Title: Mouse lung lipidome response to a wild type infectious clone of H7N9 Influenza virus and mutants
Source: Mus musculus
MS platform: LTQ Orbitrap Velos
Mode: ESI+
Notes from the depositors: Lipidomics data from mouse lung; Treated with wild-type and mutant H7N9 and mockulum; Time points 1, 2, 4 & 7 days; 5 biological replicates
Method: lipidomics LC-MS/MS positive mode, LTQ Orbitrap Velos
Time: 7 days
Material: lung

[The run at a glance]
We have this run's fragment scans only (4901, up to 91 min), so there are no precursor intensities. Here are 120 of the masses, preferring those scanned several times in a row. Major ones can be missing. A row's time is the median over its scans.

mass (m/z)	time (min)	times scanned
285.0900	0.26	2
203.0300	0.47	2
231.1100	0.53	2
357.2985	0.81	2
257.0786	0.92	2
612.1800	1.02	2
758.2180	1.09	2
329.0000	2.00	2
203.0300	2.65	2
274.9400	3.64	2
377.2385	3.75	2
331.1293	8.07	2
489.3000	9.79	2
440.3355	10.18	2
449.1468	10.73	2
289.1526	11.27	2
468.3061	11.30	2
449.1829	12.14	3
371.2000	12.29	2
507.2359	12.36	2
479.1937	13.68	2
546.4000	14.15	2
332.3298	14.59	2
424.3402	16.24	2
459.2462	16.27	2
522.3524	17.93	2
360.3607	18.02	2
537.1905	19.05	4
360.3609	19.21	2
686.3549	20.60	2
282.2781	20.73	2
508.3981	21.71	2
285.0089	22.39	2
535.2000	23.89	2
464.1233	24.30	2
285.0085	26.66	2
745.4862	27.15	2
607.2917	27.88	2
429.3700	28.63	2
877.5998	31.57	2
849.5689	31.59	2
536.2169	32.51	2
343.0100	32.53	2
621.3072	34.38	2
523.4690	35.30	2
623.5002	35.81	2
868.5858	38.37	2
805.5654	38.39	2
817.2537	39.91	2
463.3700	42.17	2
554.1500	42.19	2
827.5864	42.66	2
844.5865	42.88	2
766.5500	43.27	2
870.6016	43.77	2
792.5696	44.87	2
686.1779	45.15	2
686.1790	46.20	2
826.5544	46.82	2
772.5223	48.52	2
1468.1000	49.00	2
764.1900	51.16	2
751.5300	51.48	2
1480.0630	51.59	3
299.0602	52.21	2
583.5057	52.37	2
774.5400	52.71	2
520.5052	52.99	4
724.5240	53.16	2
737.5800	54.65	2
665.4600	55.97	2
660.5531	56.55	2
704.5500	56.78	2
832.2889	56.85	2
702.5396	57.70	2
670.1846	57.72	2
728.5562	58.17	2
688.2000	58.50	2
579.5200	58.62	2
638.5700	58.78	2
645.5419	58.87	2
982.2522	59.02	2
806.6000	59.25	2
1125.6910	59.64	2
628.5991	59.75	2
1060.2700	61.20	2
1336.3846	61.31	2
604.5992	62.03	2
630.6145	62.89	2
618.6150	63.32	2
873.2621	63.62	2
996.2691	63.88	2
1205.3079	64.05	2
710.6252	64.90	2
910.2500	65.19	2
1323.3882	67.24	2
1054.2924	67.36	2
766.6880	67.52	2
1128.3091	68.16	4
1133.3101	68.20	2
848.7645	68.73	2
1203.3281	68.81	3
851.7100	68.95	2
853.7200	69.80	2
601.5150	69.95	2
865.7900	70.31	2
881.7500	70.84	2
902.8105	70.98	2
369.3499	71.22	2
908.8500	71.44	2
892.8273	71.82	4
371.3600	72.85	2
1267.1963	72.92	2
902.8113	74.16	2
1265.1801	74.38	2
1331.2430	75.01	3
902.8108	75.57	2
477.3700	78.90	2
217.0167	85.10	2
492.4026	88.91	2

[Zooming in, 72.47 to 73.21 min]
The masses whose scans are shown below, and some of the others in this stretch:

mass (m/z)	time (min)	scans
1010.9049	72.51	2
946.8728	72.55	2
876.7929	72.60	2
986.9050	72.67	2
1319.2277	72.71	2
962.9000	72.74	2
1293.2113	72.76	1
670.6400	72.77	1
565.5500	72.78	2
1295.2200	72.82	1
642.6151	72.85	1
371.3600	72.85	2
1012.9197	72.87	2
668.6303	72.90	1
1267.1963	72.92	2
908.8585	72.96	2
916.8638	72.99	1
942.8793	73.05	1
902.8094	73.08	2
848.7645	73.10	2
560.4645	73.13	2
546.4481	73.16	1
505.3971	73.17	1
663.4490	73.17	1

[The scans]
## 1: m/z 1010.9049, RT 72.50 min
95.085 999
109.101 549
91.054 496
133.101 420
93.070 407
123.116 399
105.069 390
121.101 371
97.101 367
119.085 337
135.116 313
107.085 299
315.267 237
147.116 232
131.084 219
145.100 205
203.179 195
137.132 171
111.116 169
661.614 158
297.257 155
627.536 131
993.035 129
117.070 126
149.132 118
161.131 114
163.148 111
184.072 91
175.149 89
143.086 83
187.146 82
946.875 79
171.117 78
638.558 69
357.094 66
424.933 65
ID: Ion C65H120NO6+, likely [M+NH4]+ of C65H116O6; structure open. Likely class: Glycerolipids.
Fragment ions:
  91.054 = C7H7+
  93.070 = C7H9+
  95.085 = C7H11+
  97.101 = C7H13+
  105.069 = C8H9+
  107.085 = C8H11+
  109.101 = C8H13+
  111.116 = C8H15+
  117.070 = C9H9+
  119.085 = C9H11+
  121.101 = C9H13+
  123.116 = C9H15+
  131.084 = C10H11+
  133.101 = C10H13+
  135.116 = C10H15+
  137.132 = C10H17+
  143.086 = C11H11+
  145.100 = C11H13+
  147.116 = C11H15+
  149.132 = C11H17+
  161.131 = C12H17+
  163.148 = C12H19+
  171.117 = C13H15+
  203.179 = C15H23+
  297.257 = C22H33+
  315.267 = C22H35O+
  661.614 = C46H79NO+•
  946.875 = C60H116NO6+ (C5H4 lost)

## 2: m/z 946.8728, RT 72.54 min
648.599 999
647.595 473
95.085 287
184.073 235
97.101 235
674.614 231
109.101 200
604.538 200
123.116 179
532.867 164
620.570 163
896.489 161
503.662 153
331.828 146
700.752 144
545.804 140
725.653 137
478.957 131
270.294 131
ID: Composition C60H116NO6+; not identified further.

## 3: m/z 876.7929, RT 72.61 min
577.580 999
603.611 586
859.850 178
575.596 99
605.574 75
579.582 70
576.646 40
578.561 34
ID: Composition C55H106NO6+; not identified further. A better scan would help confirm this.

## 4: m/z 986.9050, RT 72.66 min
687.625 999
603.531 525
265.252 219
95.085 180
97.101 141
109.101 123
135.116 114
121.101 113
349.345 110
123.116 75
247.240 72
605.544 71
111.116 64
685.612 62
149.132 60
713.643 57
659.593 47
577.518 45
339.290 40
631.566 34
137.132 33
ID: Level 3: TG 60:3 | C63H116O6 | [M+NH4]+. Only the total of carbons and double bonds is known.
Fragment ions:
  95.085 = C7H11+
  97.101 = C7H13+
  109.101 = C8H13+
  111.116 = C8H15+
  121.101 = C9H13+
  123.116 = C9H15+
  135.116 = C10H15+
  149.132 = C11H17+
  247.240 = C18H31+
  265.252 = C18H33O+
  349.345 = C24H45O+
  577.518 = C37H69O4+
  603.531 = C39H71O4+
  659.593 = C43H79O4+
  685.612 = C45H81O4+
  687.625 = C45H83O4+
  713.643 = C47H85O4+

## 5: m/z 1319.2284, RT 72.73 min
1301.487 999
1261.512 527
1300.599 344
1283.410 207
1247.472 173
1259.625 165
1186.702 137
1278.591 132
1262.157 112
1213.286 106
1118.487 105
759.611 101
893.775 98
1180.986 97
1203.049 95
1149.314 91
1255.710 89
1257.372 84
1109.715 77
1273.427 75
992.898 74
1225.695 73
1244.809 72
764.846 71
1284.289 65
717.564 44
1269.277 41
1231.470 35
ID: Tentative composition C90H160NO4+. Another ion of the same compound would help confirm this.

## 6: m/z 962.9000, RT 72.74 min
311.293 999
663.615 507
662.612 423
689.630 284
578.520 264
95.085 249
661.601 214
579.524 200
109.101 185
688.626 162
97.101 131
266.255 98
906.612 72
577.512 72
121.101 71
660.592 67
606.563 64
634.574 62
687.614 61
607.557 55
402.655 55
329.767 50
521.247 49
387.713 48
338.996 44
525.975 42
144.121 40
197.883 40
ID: Tentative composition C61H118NO6+. Likely class: Glycerolipids. What was isolated is the M+2 isotope of that ion.

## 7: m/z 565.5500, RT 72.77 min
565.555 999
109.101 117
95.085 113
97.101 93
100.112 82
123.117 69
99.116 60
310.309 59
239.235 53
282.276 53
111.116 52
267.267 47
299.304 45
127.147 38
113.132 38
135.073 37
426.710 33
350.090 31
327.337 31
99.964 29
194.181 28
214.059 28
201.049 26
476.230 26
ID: Fragments with one fitting formula: 127.147 C9H19+, 123.117 C9H15+, 113.132 C8H17+, 111.116 C8H15+, 109.101 C8H13+, 100.112 C6H14N+, 99.116 C7H15+, 97.101 C7H13+, 95.085 C7H11+.

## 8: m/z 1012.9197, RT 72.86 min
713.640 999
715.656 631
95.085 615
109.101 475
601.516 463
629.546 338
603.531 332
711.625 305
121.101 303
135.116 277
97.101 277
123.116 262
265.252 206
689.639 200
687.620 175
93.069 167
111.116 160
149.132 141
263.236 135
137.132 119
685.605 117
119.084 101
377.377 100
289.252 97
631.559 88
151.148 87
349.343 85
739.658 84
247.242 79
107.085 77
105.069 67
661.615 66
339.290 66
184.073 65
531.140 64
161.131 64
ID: Lipid: TG 62:4 (C65H118O6, [M+NH4]+). Only the total of carbons and double bonds is known.
Fragment ions:
  93.069 = C7H9+
  95.085 = C7H11+
  97.101 = C7H13+
  105.069 = C8H9+
  107.085 = C8H11+
  109.101 = C8H13+
  111.116 = C8H15+
  119.084 = C9H11+
  121.101 = C9H13+
  123.116 = C9H15+
  135.116 = C10H15+
  137.132 = C10H17+
  149.132 = C11H17+
  151.148 = C11H19+
  161.131 = C12H17+
  247.242 = C18H31+
  263.236 = C18H31O+
  265.252 = C18H33O+
  289.252 = C20H33O+
  377.377 = C26H49O+
  601.516 = C39H69O4+
  603.531 = C39H71O4+
  629.546 = C41H73O4+
  689.639 = C45H85O4+
  711.625 = C47H83O4+
  713.640 = C47H85O4+
  715.656 = C47H87O4+
  739.658 = C49H87O4+

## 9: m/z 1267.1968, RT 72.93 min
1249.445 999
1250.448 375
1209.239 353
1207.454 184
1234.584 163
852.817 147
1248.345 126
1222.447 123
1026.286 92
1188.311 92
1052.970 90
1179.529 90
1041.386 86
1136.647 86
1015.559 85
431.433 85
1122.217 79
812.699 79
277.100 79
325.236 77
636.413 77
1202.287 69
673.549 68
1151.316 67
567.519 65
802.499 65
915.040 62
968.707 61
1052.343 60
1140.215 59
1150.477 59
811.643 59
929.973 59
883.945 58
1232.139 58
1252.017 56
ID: Tentative composition C86H156NO4+. Another ion of the same compound would help confirm this.

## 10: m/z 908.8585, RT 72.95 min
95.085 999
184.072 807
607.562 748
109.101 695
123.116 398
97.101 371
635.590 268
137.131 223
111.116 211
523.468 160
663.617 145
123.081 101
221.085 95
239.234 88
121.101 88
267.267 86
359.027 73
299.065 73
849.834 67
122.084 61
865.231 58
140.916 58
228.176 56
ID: Lipid: TG 54:0 (C57H110O6, [M+NH4]+).
Fragment ions:
  95.085 = C7H11+
  97.101 = C7H13+
  109.101 = C8H13+
  111.116 = C8H15+
  121.101 = C9H13+
  123.081 = C8H11O+
  123.116 = C9H15+
  137.131 = C10H17+
  267.267 = C18H35O+
  523.468 = C33H63O4+
  607.562 = C39H75O4+

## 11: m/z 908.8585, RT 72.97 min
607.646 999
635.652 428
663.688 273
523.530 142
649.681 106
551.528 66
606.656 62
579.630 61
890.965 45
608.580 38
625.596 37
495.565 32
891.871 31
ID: Composition C57H114NO6+; not identified further.

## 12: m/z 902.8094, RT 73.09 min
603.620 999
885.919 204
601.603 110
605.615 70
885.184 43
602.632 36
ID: Tentative composition C57H108NO6+.

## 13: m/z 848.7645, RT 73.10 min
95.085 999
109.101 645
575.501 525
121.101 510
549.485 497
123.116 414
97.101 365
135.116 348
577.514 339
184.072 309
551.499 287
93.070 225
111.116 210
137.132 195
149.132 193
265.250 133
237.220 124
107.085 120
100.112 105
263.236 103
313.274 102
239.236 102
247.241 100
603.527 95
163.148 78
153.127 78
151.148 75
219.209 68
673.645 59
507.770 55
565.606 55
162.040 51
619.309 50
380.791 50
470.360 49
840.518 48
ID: Level 4: C53H102NO6+.
Fragment ions:
  93.070 = C7H9+
  95.085 = C7H11+
  97.101 = C7H13+
  100.112 = C6H14N+
  107.085 = C8H11+
  109.101 = C8H13+
  111.116 = C8H15+
  121.101 = C9H13+
  123.116 = C9H15+
  135.116 = C10H15+
  137.132 = C10H17+
  149.132 = C11H17+
  151.148 = C11H19+
  153.127 = C10H17O+
  162.040 = C5H8NO5+
  163.148 = C12H19+
  219.209 = C16H27+
  237.220 = C16H29O+
  239.236 = C16H31O+
  247.241 = C18H31+
  263.236 = C18H31O+
  313.274 = C19H37O3+
  549.485 = C35H65O4+
  551.499 = C35H67O4+
  575.501 = C37H67O4+
  673.645 = C45H85O3+

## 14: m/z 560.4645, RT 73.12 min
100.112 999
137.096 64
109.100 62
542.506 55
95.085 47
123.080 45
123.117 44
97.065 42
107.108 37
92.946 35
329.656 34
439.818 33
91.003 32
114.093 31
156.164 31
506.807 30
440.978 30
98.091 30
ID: Candidate ion formulas, none certain: C35H62NO4+ 0.76. Under C35H62NO4+: fragments: 137.096 C9H13O+, 123.117 C9H15+, 123.080 C8H11O+, 109.100 C8H13+, 100.112 C6H14N+, 97.065 C6H9O+, 95.085 C7H11+.

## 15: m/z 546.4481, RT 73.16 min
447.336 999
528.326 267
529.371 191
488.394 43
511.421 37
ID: Tentative composition C34H60NO4+. A better scan would help confirm this.

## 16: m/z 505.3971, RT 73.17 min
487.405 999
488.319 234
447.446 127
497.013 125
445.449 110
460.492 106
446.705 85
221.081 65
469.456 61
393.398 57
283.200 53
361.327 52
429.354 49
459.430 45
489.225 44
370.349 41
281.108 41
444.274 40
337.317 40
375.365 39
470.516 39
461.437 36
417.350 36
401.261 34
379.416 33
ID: Tentative composition C30H53N2O4+. A better scan would help confirm this. Some main peaks are unassigned, so the spectrum may be mixed.

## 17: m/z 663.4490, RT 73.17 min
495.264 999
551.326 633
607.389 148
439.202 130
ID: Likely Tris(2,4-di-tert-butylphenyl)phosphate, CC(C)(C)c1ccc(OP(=O)(Oc2ccc(C(C)(C)C)cc2C(C)(C)C)Oc2ccc(C(C)(C)C)cc2C(C)(C)C)c(C(C)(C)C)c1 (C42H63O4P, [M+H]+). Likely class: Organic phosphoric acids and derivatives.
Possible structures for C42H63O4P [M+H]+ (probability):
  Tris(2,4-di-tert-butylphenyl)phosphate, CC(C)(C)c1ccc(OP(=O)(Oc2ccc(C(C)(C)C)cc2C(C)(C)C)Oc2ccc(C(C)(C)C)cc2C(C)(C)C)c(C(C)(C)C)c1 (0.80)
  tris(3,5-ditert-butylphenyl) phosphate, CC(C)(C)c1cc(OP(=O)(Oc2cc(C(C)(C)C)cc(C(C)(C)C)c2)Oc2cc(C(C)(C)C)cc(C(C)(C)C)c2)cc(C(C)(C)C)c1 (0.04)
  not listed (0.16)
Fragment ions:
  439.202 = C26H32O4P+
  495.264 = C30H40O4P+
  551.326 = C34H48O4P+
  607.389 = C38H56O4P+ (C4H8 lost)

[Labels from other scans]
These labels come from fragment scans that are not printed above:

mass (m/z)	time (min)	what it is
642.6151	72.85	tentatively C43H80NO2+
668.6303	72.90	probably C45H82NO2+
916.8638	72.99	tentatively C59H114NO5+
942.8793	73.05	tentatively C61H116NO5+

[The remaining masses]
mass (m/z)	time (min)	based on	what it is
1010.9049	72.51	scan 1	probably C65H116O6 [M+NH4]+
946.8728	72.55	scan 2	probably C60H116NO6+
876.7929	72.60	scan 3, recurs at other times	probably C55H106NO6+ (perhaps background, or a peak's tail)
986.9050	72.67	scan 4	TG 60:3, C63H116O6 [M+NH4]+
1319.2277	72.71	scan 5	tentatively C90H160NO4+
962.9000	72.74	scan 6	perhaps an isotope peak of C61H118NO6+
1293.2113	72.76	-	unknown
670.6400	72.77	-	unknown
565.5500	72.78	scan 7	unknown
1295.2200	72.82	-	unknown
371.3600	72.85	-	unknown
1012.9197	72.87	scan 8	TG 62:4, C65H118O6 [M+NH4]+
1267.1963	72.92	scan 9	tentatively C86H156NO4+
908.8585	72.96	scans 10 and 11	TG 54:0, C57H110O6 [M+NH4]+
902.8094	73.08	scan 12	tentatively C57H108NO6+
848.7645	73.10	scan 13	C53H102NO6+
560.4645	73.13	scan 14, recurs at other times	unknown (perhaps background, or a peak's tail)
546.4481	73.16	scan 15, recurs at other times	tentatively C34H60NO4+ (perhaps background, or a peak's tail)
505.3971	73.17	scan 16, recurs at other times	tentatively C30H53N2O4+ (the spectrum may be mixed) (perhaps background, or a peak's tail)
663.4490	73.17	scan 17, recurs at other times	likely Tris(2,4-di-tert-butylphenyl)phosphate, C42H63O4P [M+H]+, usually a lab contaminant (perhaps background, or a peak's tail)